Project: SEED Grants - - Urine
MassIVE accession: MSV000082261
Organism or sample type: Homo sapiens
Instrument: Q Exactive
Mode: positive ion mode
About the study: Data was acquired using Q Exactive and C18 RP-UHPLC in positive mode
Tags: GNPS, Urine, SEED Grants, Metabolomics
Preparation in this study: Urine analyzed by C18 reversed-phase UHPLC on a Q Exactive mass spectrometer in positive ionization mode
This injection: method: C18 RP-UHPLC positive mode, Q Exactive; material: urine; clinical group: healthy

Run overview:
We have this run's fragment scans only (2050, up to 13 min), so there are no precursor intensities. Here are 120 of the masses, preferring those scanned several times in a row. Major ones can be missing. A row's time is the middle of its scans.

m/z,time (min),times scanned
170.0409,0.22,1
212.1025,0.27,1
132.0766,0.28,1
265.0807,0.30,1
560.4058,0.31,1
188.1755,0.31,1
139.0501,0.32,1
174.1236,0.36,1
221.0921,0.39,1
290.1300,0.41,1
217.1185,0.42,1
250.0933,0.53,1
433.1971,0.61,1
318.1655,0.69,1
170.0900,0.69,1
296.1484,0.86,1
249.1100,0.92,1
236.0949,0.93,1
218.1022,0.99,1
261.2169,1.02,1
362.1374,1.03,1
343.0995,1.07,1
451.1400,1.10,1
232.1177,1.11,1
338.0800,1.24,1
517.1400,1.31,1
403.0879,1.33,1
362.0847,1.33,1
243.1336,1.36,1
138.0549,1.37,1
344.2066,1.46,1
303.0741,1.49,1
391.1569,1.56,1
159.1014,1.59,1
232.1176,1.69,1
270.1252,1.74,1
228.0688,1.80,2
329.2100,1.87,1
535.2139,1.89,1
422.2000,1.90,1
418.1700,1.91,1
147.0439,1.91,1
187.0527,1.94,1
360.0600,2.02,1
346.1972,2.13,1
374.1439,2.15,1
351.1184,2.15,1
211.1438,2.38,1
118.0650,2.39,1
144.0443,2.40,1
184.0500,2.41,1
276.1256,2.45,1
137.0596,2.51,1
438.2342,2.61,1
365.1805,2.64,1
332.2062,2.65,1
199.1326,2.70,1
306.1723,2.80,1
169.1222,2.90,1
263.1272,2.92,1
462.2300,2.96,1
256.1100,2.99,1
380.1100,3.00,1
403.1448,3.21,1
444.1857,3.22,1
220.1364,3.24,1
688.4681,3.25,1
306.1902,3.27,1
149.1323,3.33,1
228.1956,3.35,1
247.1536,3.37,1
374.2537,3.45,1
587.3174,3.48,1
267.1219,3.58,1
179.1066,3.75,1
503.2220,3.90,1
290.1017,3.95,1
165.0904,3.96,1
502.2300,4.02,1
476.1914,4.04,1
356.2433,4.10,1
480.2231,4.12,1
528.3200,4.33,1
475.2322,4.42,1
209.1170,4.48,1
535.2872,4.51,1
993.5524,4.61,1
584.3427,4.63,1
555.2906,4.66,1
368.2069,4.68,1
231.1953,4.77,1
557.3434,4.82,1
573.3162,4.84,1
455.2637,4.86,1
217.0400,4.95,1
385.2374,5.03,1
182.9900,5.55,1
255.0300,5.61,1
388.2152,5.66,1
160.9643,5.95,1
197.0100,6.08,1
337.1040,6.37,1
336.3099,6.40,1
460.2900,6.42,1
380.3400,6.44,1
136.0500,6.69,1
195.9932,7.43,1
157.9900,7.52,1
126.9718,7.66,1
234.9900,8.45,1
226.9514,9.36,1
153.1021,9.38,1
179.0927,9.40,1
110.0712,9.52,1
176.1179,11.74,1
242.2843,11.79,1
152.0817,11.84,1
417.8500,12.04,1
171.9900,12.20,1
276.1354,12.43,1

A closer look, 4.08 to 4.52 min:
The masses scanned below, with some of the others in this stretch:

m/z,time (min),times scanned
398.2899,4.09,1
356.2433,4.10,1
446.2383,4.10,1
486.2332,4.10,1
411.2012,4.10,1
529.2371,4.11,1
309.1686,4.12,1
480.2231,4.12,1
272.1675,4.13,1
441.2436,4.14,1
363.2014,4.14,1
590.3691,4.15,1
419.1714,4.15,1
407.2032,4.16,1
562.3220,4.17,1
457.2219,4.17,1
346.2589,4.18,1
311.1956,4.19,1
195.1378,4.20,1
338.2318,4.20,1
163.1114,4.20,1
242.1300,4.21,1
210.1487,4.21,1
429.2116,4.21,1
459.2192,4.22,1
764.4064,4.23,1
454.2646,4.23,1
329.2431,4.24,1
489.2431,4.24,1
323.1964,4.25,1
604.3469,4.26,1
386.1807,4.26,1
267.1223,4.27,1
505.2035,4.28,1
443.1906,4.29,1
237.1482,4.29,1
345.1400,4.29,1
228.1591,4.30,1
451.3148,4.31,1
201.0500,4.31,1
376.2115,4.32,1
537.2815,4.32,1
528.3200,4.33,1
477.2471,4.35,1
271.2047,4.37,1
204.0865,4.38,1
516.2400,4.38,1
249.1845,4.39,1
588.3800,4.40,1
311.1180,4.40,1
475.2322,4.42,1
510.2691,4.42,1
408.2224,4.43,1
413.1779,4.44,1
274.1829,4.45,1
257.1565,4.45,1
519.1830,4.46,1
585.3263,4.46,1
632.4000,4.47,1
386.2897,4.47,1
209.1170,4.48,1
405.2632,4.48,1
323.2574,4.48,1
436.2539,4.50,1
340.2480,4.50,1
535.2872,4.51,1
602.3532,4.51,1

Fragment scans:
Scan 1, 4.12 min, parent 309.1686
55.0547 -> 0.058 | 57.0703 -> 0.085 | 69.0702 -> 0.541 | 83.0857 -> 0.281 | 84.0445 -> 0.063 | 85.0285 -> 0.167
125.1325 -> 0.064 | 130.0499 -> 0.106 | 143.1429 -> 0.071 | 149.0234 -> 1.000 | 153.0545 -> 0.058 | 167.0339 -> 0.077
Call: Ion C17H25O5+, likely [M+H]+ of C17H24O5; structure open. Class: Benzene and substituted derivatives.
Ranked candidates for C17H24O5 [M+H]+: 0.22 Mono-hydroxy-isononyl phthalate, CC(O)CCC(C)CCCOC(=O)c1ccccc1C(=O)O; 0.04 2-(5-hydroxy-7-methyloctoxy)carbonylbenzoic acid, CC(C)CC(O)CCCCOC(=O)c1ccccc1C(=O)O; 0.74 not listed
Fragment ions: 167.0339 C8H7O4+; 153.0545 C8H9O3+; 149.0234 C8H5O3+; 143.1429 C9H19O+; 125.1325 C9H17+; 85.0285 C4H5O2+; 83.0857 C6H11+; 69.0702 C5H9+; 57.0703 C4H9+; 55.0547 C4H7+

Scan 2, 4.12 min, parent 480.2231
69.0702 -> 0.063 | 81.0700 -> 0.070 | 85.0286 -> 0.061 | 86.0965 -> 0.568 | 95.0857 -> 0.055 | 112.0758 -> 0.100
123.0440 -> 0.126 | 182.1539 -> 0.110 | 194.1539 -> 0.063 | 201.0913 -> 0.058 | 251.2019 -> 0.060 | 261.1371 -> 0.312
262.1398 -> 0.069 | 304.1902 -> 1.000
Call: Ion C24H34NO9+, likely [M+H]+ of C24H33NO9; structure open.
Fragment ions: 304.1902 C18H26NO3+; 261.1371 C15H19NO3+•; 201.0913 C13H13O2+; 194.1539 C12H20NO+; 182.1539 C11H20NO+; 123.0440 C7H7O2+; 112.0758 C6H10NO+; 95.0857 C7H11+; 86.0965 C5H12N+; 85.0286 C4H5O2+; 81.0700 C6H9+; 69.0702 C5H9+

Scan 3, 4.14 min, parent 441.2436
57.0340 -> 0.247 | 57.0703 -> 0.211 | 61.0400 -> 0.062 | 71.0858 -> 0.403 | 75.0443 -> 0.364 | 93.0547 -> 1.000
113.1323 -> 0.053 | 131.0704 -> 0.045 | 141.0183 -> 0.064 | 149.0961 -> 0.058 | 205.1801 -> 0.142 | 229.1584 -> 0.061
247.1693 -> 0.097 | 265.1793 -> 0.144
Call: By mass alone: 149.0961 C10H13O+, 113.1323 C8H17+, 93.0547 C3H9O3+, 75.0443 C3H7O2+, 71.0858 C5H11+, 57.0703 C4H9+, 57.0340 C3H5O+. Tentative formulas, best first: C18H37N2O10+, score 0.28.

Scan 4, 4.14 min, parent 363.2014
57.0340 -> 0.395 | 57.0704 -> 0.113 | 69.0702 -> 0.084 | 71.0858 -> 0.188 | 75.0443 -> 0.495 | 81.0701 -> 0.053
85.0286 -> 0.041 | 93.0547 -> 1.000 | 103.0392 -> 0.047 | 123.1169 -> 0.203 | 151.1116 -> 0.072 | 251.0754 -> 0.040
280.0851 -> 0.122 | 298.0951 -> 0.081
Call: Ion C17H31O8+, likely [M+H]+ of C17H30O8; structure open.
Ranked candidates for C17H30O8 [M+H]+: 0.06 Glyceryl octyl ascorbic acid, CCCCCCCCOC1=C(OCC(O)CO)C(C(O)CO)OC1=O; 0.05 CCCCCCCCOC1=C(OCC(O)CO)C(=O)OC1C(O)CO; 0.89 not listed
Fragment ions: 251.0754 C9H15O8+; 151.1116 C10H15O+; 123.1169 C9H15+; 103.0392 C4H7O3+; 93.0547 C3H9O3+; 85.0286 C4H5O2+; 81.0701 C6H9+; 75.0443 C3H7O2+; 71.0858 C5H11+; 69.0702 C5H9+; 57.0704 C4H9+; 57.0340 C3H5O+

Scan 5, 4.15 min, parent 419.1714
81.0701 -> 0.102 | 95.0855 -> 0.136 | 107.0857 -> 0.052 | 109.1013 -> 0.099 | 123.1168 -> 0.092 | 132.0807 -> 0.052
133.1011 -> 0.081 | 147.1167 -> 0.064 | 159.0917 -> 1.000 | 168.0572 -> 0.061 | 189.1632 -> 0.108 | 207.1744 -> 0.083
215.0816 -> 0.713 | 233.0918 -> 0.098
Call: By mass alone: 159.0917 C10H11N2+, 147.1167 C11H15+, 133.1011 C10H13+, 132.0807 C9H10N+, 123.1168 C9H15+, 109.1013 C8H13+, 107.0857 C8H11+, 95.0855 C7H11+, 81.0701 C6H9+. Commonly read as 159.0917 (tryptophan immonium), though other structures fit. Tentative formulas, best first: C23H23N4O4+, score 0.24.

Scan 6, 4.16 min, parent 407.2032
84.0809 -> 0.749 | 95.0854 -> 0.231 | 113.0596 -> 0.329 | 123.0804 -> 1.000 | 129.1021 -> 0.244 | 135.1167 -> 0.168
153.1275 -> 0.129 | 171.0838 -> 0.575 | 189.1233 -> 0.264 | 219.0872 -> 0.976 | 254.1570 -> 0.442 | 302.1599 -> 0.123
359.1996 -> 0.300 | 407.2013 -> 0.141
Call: Ion C18H35N2O4S2+, likely [M+H]+ of C18H34N2O4S2; structure open. Class: Carboxylic acids and derivatives.
Ranked candidates for C18H34N2O4S2 [M+H]+: 0.12 CSCCC(CCCCC(=O)NCCCCC(NC(C)=O)C(=O)O)SC (in silico); 0.88 not listed
Fragment ions: 407.2013 precursor; 359.1996 C17H31N2O4S+; 302.1599 C15H28NOS2+; 254.1570 C14H24NOS+; 219.0872 C10H19OS2+; 189.1233 C8H17N2O3+; 171.0838 C9H15OS+; 153.1275 C10H17O+; 135.1167 C10H15+; 129.1021 C6H13N2O+; 123.0804 C8H11O+; 113.0596 C6H9O2+; 95.0854 C7H11+; 84.0809 C5H10N+

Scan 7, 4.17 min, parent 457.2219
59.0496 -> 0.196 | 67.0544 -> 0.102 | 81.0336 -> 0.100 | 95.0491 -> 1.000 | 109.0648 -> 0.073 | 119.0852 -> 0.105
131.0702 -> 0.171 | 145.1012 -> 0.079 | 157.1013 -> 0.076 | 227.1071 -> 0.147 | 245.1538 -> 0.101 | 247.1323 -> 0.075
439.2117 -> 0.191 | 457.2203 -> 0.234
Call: Tentative composition C26H33O7+.
Fragment ions: 457.2203 precursor; 439.2117 C26H31O6+; 247.1323 C15H19O3+; 245.1538 C16H21O2+; 227.1071 C15H15O2+; 157.1013 C12H13+; 145.1012 C11H13+; 131.0702 C6H11O3+; 119.0852 C9H11+; 109.0648 C7H9O+; 95.0491 C6H7O+; 81.0336 C5H5O+; 67.0544 C5H7+; 59.0496 C3H7O+

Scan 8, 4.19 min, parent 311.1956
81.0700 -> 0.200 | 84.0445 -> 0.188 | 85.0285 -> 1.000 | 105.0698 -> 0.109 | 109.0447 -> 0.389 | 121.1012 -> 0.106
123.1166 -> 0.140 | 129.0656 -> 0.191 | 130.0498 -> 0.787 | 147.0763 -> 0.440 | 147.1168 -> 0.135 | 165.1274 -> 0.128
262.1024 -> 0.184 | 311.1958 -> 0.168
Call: Ion C16H27N2O4+, likely [M+H]+ of C16H26N2O4; structure open. Class: Carboxylic acids and derivatives.
Fragment ions: 311.1958 precursor; 165.1274 C11H17O+; 147.1168 C11H15+; 147.0763 C5H11N2O3+; 130.0498 C5H8NO3+; 129.0656 C5H9N2O2+; 123.1166 C9H15+; 121.1012 C9H13+; 105.0698 C8H9+; 85.0285 C4H5O2+; 84.0445 C4H6NO+; 81.0700 C6H9+

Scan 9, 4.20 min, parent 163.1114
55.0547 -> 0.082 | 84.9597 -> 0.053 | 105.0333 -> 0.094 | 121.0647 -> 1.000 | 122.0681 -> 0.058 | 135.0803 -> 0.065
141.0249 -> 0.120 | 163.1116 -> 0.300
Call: The ion is C11H15O+.
Fragment ions: 163.1116 precursor; 135.0803 C9H11O+; 121.0647 C8H9O+; 105.0333 C7H5O+; 55.0547 C4H7+

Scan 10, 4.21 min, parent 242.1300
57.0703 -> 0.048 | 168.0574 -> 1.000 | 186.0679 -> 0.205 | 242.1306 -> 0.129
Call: threo-Dihydrobupropion, CC(NC(C)(C)C)C(O)c1cccc(Cl)c1 or a close isomer (C13H20ClNO, [M+H]+). Class: Benzene and substituted derivatives.
Ranked candidates for C13H20ClNO [M+H]+: 0.48 threo-Dihydrobupropion, CC(NC(C)(C)C)C(O)c1cccc(Cl)c1; 0.52 not listed
Fragment ions: 242.1306 precursor; 186.0679 C9H13ClNO+; 168.0574 C9H11ClN+; 57.0703 C4H9+

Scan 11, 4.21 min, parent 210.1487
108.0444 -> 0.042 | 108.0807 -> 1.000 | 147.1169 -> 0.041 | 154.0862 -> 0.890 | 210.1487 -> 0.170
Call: The ion is C12H20NO2+.
Fragment ions: 210.1487 precursor; 154.0862 C8H12NO2+; 147.1169 C11H15+; 108.0807 C7H10N+; 108.0444 C6H6NO+

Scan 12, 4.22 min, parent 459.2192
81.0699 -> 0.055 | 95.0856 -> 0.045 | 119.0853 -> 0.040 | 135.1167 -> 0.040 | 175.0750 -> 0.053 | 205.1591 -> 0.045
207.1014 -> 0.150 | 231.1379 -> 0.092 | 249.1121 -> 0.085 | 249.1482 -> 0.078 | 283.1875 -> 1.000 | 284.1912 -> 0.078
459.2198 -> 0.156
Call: Ion C20H36NaO10+, likely [M+Na]+ of C20H36O10; structure open. This ion alone may not settle the call.
Fragment ions: 459.2198 precursor; 283.1875 C14H28NaO4+; 249.1482 C15H21O3+; 249.1121 C14H17O4+; 231.1379 C15H19O2+; 207.1014 C12H15O3+; 205.1591 C14H21O+; 175.0750 C11H11O2+; 135.1167 C10H15+; 119.0853 C9H11+; 95.0856 C7H11+; 81.0699 C6H9+

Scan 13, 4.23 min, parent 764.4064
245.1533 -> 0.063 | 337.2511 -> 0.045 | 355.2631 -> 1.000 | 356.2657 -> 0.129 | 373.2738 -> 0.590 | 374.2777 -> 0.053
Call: Ion C36H62NO16+, likely [M+NH4]+ of C36H58O16; structure open. Class: Steroids and steroid derivatives.
Ranked candidates for C36H58O16 [M+NH4]+: 0.06 CC(CCC(=O)O)C1CCC2C3C(O)CC4CC(OC5OC(C(=O)O)C(O)C(OC6OC(CO)C(O)C(O)C6O)C5O)CCC4(C)C3CC(O)C12C (in silico); 0.05 CC(CCC(=O)O)C1CCC2C3C(O)CC4CC(OC5OC(C(=O)O)C(OC6OC(CO)C(O)C(O)C6O)C(O)C5O)CCC4(C)C3CC(O)C12C (in silico); 0.89 not listed
Fragment ions: 373.2738 C24H37O3+; 355.2631 C24H35O2+; 337.2511 C24H33O+; 245.1533 C16H21O2+

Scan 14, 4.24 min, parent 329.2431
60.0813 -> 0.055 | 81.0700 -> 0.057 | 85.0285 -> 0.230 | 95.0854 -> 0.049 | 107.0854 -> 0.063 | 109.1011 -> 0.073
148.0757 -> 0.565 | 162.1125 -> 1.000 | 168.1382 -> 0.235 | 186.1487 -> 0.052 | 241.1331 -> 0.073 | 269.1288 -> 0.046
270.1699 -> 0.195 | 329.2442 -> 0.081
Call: Tentative composition C17H33N2O4+.
Ranked candidates for C17H32N2O4 [M+H]+: 0.09 C[N+](C)(C)CC(CC(=O)[O-])OC(=O)CC1(CCN)CCCCC1 (in silico); 0.05 CCCCCCCC(=N)CC(=O)OC(CC(=O)[O-])C[N+](C)(C)C (in silico); 0.86 not listed
Fragment ions: 329.2442 precursor; 270.1699 C14H24NO4+; 186.1487 C10H20NO2+; 168.1382 C10H18NO+; 162.1125 C7H16NO3+; 148.0757 C9H10NO+; 109.1011 C8H13+; 107.0854 C8H11+; 95.0854 C7H11+; 85.0285 C4H5O2+; 81.0700 C6H9+; 60.0813 C3H10N+

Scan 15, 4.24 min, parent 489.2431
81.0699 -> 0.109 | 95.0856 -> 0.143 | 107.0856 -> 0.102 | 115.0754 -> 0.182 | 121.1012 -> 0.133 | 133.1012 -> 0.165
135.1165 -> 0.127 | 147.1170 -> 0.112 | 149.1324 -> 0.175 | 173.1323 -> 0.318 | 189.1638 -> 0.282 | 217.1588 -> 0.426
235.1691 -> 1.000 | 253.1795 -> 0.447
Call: Tentative composition C22H37N2O10+. This ion alone may not settle the call.
Fragment ions: 253.1795 C15H25O3+; 235.1691 C15H23O2+; 217.1588 C15H21O+; 189.1638 C14H21+; 173.1323 C13H17+; 149.1324 C11H17+; 147.1170 C11H15+; 135.1165 C10H15+; 133.1012 C10H13+; 121.1012 C9H13+; 115.0754 C6H11O2+; 107.0856 C8H11+; 95.0856 C7H11+; 81.0699 C6H9+

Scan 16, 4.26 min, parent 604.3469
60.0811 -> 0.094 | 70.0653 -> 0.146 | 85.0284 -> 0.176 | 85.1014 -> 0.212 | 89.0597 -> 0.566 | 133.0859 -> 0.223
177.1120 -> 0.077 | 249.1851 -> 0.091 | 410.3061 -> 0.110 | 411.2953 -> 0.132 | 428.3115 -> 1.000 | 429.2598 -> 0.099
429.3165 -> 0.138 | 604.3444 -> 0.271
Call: Tentative formulas, best first: C33H50NO9+, score 0.70. If C33H50NO9+: peaks explained: 411.2953 C20H43O8+, 410.3061 C27H40NO2+, 249.1851 C16H25O2+, 85.1014 C6H13+, 85.0284 C4H5O2+.

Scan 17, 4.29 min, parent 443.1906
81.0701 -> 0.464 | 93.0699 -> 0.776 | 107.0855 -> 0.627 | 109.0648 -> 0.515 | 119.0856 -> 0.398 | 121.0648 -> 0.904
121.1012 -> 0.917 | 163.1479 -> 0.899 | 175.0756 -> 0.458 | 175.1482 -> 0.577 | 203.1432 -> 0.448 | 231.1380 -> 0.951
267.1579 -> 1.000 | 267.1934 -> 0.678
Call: Tentative composition C21H31O10+. This ion alone may not settle the call.
Fragment ions: 267.1579 C15H23O4+; 231.1380 C15H19O2+; 203.1432 C14H19O+; 175.1482 C13H19+; 175.0756 C11H11O2+; 163.1479 C12H19+; 121.1012 C9H13+; 121.0648 C8H9O+; 119.0856 C9H11+; 109.0648 C7H9O+; 107.0855 C8H11+; 93.0699 C7H9+; 81.0701 C6H9+

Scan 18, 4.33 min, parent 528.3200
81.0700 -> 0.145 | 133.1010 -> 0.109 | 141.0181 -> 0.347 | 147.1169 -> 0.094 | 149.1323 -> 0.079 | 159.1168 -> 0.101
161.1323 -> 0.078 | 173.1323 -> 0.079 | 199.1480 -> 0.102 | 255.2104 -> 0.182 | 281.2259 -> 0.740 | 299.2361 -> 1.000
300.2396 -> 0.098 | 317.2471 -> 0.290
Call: By mass alone: 173.1323 C13H17+, 161.1323 C12H17+, 159.1168 C12H15+, 149.1323 C11H17+, 147.1169 C11H15+, 133.1010 C10H13+, 81.0700 C6H9+.

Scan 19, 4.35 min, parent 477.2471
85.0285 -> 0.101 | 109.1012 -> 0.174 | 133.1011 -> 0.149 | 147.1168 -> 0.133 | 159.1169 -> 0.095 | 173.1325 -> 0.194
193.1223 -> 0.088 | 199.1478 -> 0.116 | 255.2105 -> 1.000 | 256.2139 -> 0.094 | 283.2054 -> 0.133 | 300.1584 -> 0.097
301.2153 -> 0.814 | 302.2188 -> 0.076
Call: The ion is C26H37O8+.
Fragment ions: 301.2153 C20H29O2+; 283.2054 C20H27O+; 255.2105 C19H27+; 199.1478 C15H19+; 193.1223 C12H17O2+; 173.1325 C13H17+; 159.1169 C12H15+; 147.1168 C11H15+; 133.1011 C10H13+; 109.1012 C8H13+; 85.0285 C4H5O2+

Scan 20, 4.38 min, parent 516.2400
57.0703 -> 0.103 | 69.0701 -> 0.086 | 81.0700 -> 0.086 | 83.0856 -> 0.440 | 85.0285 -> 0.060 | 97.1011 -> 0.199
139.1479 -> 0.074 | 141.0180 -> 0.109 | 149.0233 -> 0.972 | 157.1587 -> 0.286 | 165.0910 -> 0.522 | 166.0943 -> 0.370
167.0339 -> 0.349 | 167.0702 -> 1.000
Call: By mass alone: 157.1587 C10H21O+, 139.1479 C10H19+, 97.1011 C7H13+, 85.0285 C4H5O2+, 83.0856 C6H11+, 81.0700 C6H9+, 69.0701 C5H9+, 57.0703 C4H9+. Tentative formulas, best first: C22H39NNaO11+, score 0.13.

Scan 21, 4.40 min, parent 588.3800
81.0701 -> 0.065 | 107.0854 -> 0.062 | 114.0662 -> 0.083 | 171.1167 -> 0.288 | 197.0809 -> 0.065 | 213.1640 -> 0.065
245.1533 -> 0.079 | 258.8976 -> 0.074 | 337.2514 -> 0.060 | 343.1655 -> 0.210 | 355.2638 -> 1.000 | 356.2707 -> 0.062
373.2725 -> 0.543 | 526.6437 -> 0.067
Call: By mass alone: 171.1167 C13H15+, 114.0662 C4H8N3O+, 107.0854 C8H11+, 81.0701 C6H9+. Tentative formulas, best first: C34H55NO5P+, score 0.26.

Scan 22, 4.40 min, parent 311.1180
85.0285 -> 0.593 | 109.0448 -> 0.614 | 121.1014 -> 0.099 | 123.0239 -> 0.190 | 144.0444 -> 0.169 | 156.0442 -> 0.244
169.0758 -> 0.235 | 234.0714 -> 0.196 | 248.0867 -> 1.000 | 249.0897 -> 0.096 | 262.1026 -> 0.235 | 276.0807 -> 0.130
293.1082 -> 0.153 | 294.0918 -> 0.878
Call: Ion C18H16FN2O2+, likely [M+H]+ of C18H15FN2O2; structure open.
Ranked candidates for C18H15FN2O2 [M+H]+: 0.11 N#Cc1ccc2c(c1)C(=O)OC2(CCCN)c1ccc(F)cc1 (in silico); 0.09 [C-]#[N+]c1ccc2c(c1)COC2(CCC(N)=O)c1ccc(F)cc1; 0.80 not listed
Fragment ions: 294.0918 C18H13FNO2+; 293.1082 C18H14FN2O+; 276.0807 C18H11FNO+; 248.0867 C17H11FN+; 234.0714 C16H9FN+; 169.0758 C11H9N2+; 156.0442 C10H6NO+; 144.0444 C9H6NO+; 123.0239 C7H4FO+; 109.0448 C7H6F+; 85.0285 C4H5O2+

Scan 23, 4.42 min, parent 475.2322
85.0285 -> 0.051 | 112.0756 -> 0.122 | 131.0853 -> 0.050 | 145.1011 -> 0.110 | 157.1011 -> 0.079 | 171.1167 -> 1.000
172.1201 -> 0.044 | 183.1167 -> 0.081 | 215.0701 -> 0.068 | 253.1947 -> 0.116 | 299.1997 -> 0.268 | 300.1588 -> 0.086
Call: Ion C26H35O8+, likely [M+H]+ of C26H34O8; structure open.
Fragment ions: 299.1997 C20H27O2+; 253.1947 C19H25+; 215.0701 C13H11O3+; 183.1167 C14H15+; 171.1167 C13H15+; 157.1011 C12H13+; 145.1011 C11H13+; 131.0853 C10H11+; 85.0285 C4H5O2+

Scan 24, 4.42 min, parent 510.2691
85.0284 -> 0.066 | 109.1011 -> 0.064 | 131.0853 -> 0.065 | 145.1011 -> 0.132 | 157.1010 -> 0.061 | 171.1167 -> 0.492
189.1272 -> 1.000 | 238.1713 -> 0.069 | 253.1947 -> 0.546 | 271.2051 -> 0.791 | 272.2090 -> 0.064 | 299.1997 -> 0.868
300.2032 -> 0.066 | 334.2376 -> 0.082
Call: Ion C26H40NO9+, likely [M+NH4]+ of C26H36O9; structure open. Class: Prenol lipids.
Fragment ions: 334.2376 C20H32NO3+; 299.1997 C20H27O2+; 271.2051 C19H27O+; 253.1947 C19H25+; 189.1272 C13H17O+; 171.1167 C13H15+; 157.1010 C12H13+; 145.1011 C11H13+; 131.0853 C10H11+; 109.1011 C8H13+; 85.0284 C4H5O2+

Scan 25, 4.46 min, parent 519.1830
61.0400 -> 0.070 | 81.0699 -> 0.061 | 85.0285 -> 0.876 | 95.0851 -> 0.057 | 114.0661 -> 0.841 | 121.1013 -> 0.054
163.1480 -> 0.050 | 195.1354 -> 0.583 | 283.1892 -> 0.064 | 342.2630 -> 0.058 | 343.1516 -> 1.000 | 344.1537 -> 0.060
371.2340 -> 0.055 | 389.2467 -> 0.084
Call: Ion C24H32NaO11+, likely [M+Na]+ of C24H32O11; structure open.
Fragment ions: 343.1516 C18H24NaO5+; 195.1354 C10H20NaO2+; 163.1480 C12H19+; 121.1013 C9H13+; 95.0851 C7H11+; 85.0285 C4H5O2+; 81.0699 C6H9+

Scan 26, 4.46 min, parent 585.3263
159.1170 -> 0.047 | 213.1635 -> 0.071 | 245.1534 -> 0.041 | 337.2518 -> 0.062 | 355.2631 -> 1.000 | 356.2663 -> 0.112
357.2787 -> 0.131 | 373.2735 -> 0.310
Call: [M+H]+ of C30H48O11. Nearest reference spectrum Cholic acid glucuronide, CC(CCC(=O)O)C1CCC2C3C(O)CC4CC(OC5OC(C(=O)O)C(O)C(O)C5O)CCC4(C)C3CC(O)C12C; the fit is partial, so an isomer is as likely. Belongs to Steroids and steroid derivatives.
Fragment ions: 373.2735 C24H37O3+; 355.2631 C24H35O2+; 245.1534 C16H21O2+; 213.1635 C16H21+; 159.1170 C12H15+

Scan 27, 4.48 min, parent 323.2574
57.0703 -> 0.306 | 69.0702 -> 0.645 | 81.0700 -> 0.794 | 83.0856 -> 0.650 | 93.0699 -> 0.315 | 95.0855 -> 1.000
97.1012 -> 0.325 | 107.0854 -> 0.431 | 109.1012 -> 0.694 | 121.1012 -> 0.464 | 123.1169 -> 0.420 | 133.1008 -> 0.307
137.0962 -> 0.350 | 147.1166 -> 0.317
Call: The ion is C20H35O3+.
Fragment ions: 147.1166 C11H15+; 137.0962 C9H13O+; 133.1008 C10H13+; 123.1169 C9H15+; 121.1012 C9H13+; 109.1012 C8H13+; 107.0854 C8H11+; 97.1012 C7H13+; 95.0855 C7H11+; 93.0699 C7H9+; 83.0856 C6H11+; 81.0700 C6H9+; 69.0702 C5H9+; 57.0703 C4H9+

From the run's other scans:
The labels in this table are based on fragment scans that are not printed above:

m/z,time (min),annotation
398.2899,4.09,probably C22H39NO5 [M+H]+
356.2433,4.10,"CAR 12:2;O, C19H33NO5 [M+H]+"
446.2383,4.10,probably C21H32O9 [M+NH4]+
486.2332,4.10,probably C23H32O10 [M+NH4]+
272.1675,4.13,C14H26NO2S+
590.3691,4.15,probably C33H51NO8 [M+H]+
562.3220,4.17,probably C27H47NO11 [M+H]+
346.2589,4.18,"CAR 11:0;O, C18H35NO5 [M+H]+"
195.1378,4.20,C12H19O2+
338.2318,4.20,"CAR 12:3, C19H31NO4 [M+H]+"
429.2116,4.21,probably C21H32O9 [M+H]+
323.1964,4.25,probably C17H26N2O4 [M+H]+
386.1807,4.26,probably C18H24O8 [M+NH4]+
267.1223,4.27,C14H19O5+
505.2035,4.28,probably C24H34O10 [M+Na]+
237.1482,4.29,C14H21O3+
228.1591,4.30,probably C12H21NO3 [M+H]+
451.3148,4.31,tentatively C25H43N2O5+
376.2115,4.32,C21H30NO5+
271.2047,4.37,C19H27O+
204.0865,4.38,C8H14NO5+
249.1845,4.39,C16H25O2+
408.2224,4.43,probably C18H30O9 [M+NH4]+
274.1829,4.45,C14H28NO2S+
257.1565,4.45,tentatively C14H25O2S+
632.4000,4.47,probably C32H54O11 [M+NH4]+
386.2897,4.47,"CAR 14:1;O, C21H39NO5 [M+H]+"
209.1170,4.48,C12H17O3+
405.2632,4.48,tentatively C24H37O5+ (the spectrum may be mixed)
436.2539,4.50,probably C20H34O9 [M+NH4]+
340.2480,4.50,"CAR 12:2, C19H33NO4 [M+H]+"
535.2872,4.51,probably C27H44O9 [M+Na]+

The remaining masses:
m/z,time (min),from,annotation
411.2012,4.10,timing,probably [M+H-H2O]+ of the molecule that gives 446.2383 (C21H32O9)
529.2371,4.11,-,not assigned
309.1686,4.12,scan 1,probably C17H24O5 [M+H]+
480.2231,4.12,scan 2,probably C24H33NO9 [M+H]+
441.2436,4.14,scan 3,not assigned
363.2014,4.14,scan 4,probably C17H30O8 [M+H]+
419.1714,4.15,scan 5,not assigned
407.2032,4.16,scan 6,probably C18H34N2O4S2 [M+H]+
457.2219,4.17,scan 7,tentatively C26H33O7+
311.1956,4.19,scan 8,probably C16H26N2O4 [M+H]+
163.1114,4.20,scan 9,C11H15O+
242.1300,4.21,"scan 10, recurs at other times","threo-Dihydrobupropion or an isomer, C13H20ClNO [M+H]+ (perhaps background, or a peak's tail)"
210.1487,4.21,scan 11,C12H20NO2+
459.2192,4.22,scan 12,probably C20H36O10 [M+Na]+
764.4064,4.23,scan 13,probably C36H58O16 [M+NH4]+
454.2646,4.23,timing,probably [M+NH4]+ of the molecule that gives 459.2192 (C20H36O10)
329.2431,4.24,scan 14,tentatively C17H33N2O4+
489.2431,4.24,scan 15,tentatively C22H37N2O10+
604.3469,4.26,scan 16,not assigned
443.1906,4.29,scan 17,tentatively C21H31O10+
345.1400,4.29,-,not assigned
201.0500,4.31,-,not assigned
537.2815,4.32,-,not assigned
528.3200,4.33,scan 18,not assigned
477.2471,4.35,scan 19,C26H37O8+
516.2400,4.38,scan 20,not assigned
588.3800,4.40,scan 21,not assigned
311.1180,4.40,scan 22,probably C18H15FN2O2 [M+H]+
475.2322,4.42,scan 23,probably C26H34O8 [M+H]+
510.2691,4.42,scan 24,probably C26H36O9 [M+NH4]+
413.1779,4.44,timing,probably [M+Na]+ of the molecule that gives 408.2224 (C18H30O9)
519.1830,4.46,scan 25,probably C24H32O11 [M+Na]+
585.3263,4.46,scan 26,"tentatively Cholic acid glucuronide or an isomer, C30H48O11 [M+H]+"
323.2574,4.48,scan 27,C20H35O3+
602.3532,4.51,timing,probably [M+NH4]+ of the molecule that gives 585.3263 (tentatively Cholic acid glucuronide or an isomer)

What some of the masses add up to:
- At 4.10 min, 2 masses probably come from one molecule, C21H32O9: 446.2383 [M+NH4]+ and 411.2012 [M+H-H2O]+.
- At 4.22 min, 2 masses probably come from one molecule, C20H36O10: 459.2192 [M+Na]+ and 454.2646 [M+NH4]+.
- At 4.43 min, 2 masses probably come from one molecule, C18H30O9: 408.2224 [M+NH4]+ and 413.1779 [M+Na]+.
- At 4.46 min, 2 masses probably come from one molecule, tentatively Cholic acid glucuronide or an isomer (C30H48O11): 585.3263 [M+H]+ and 602.3532 [M+NH4]+.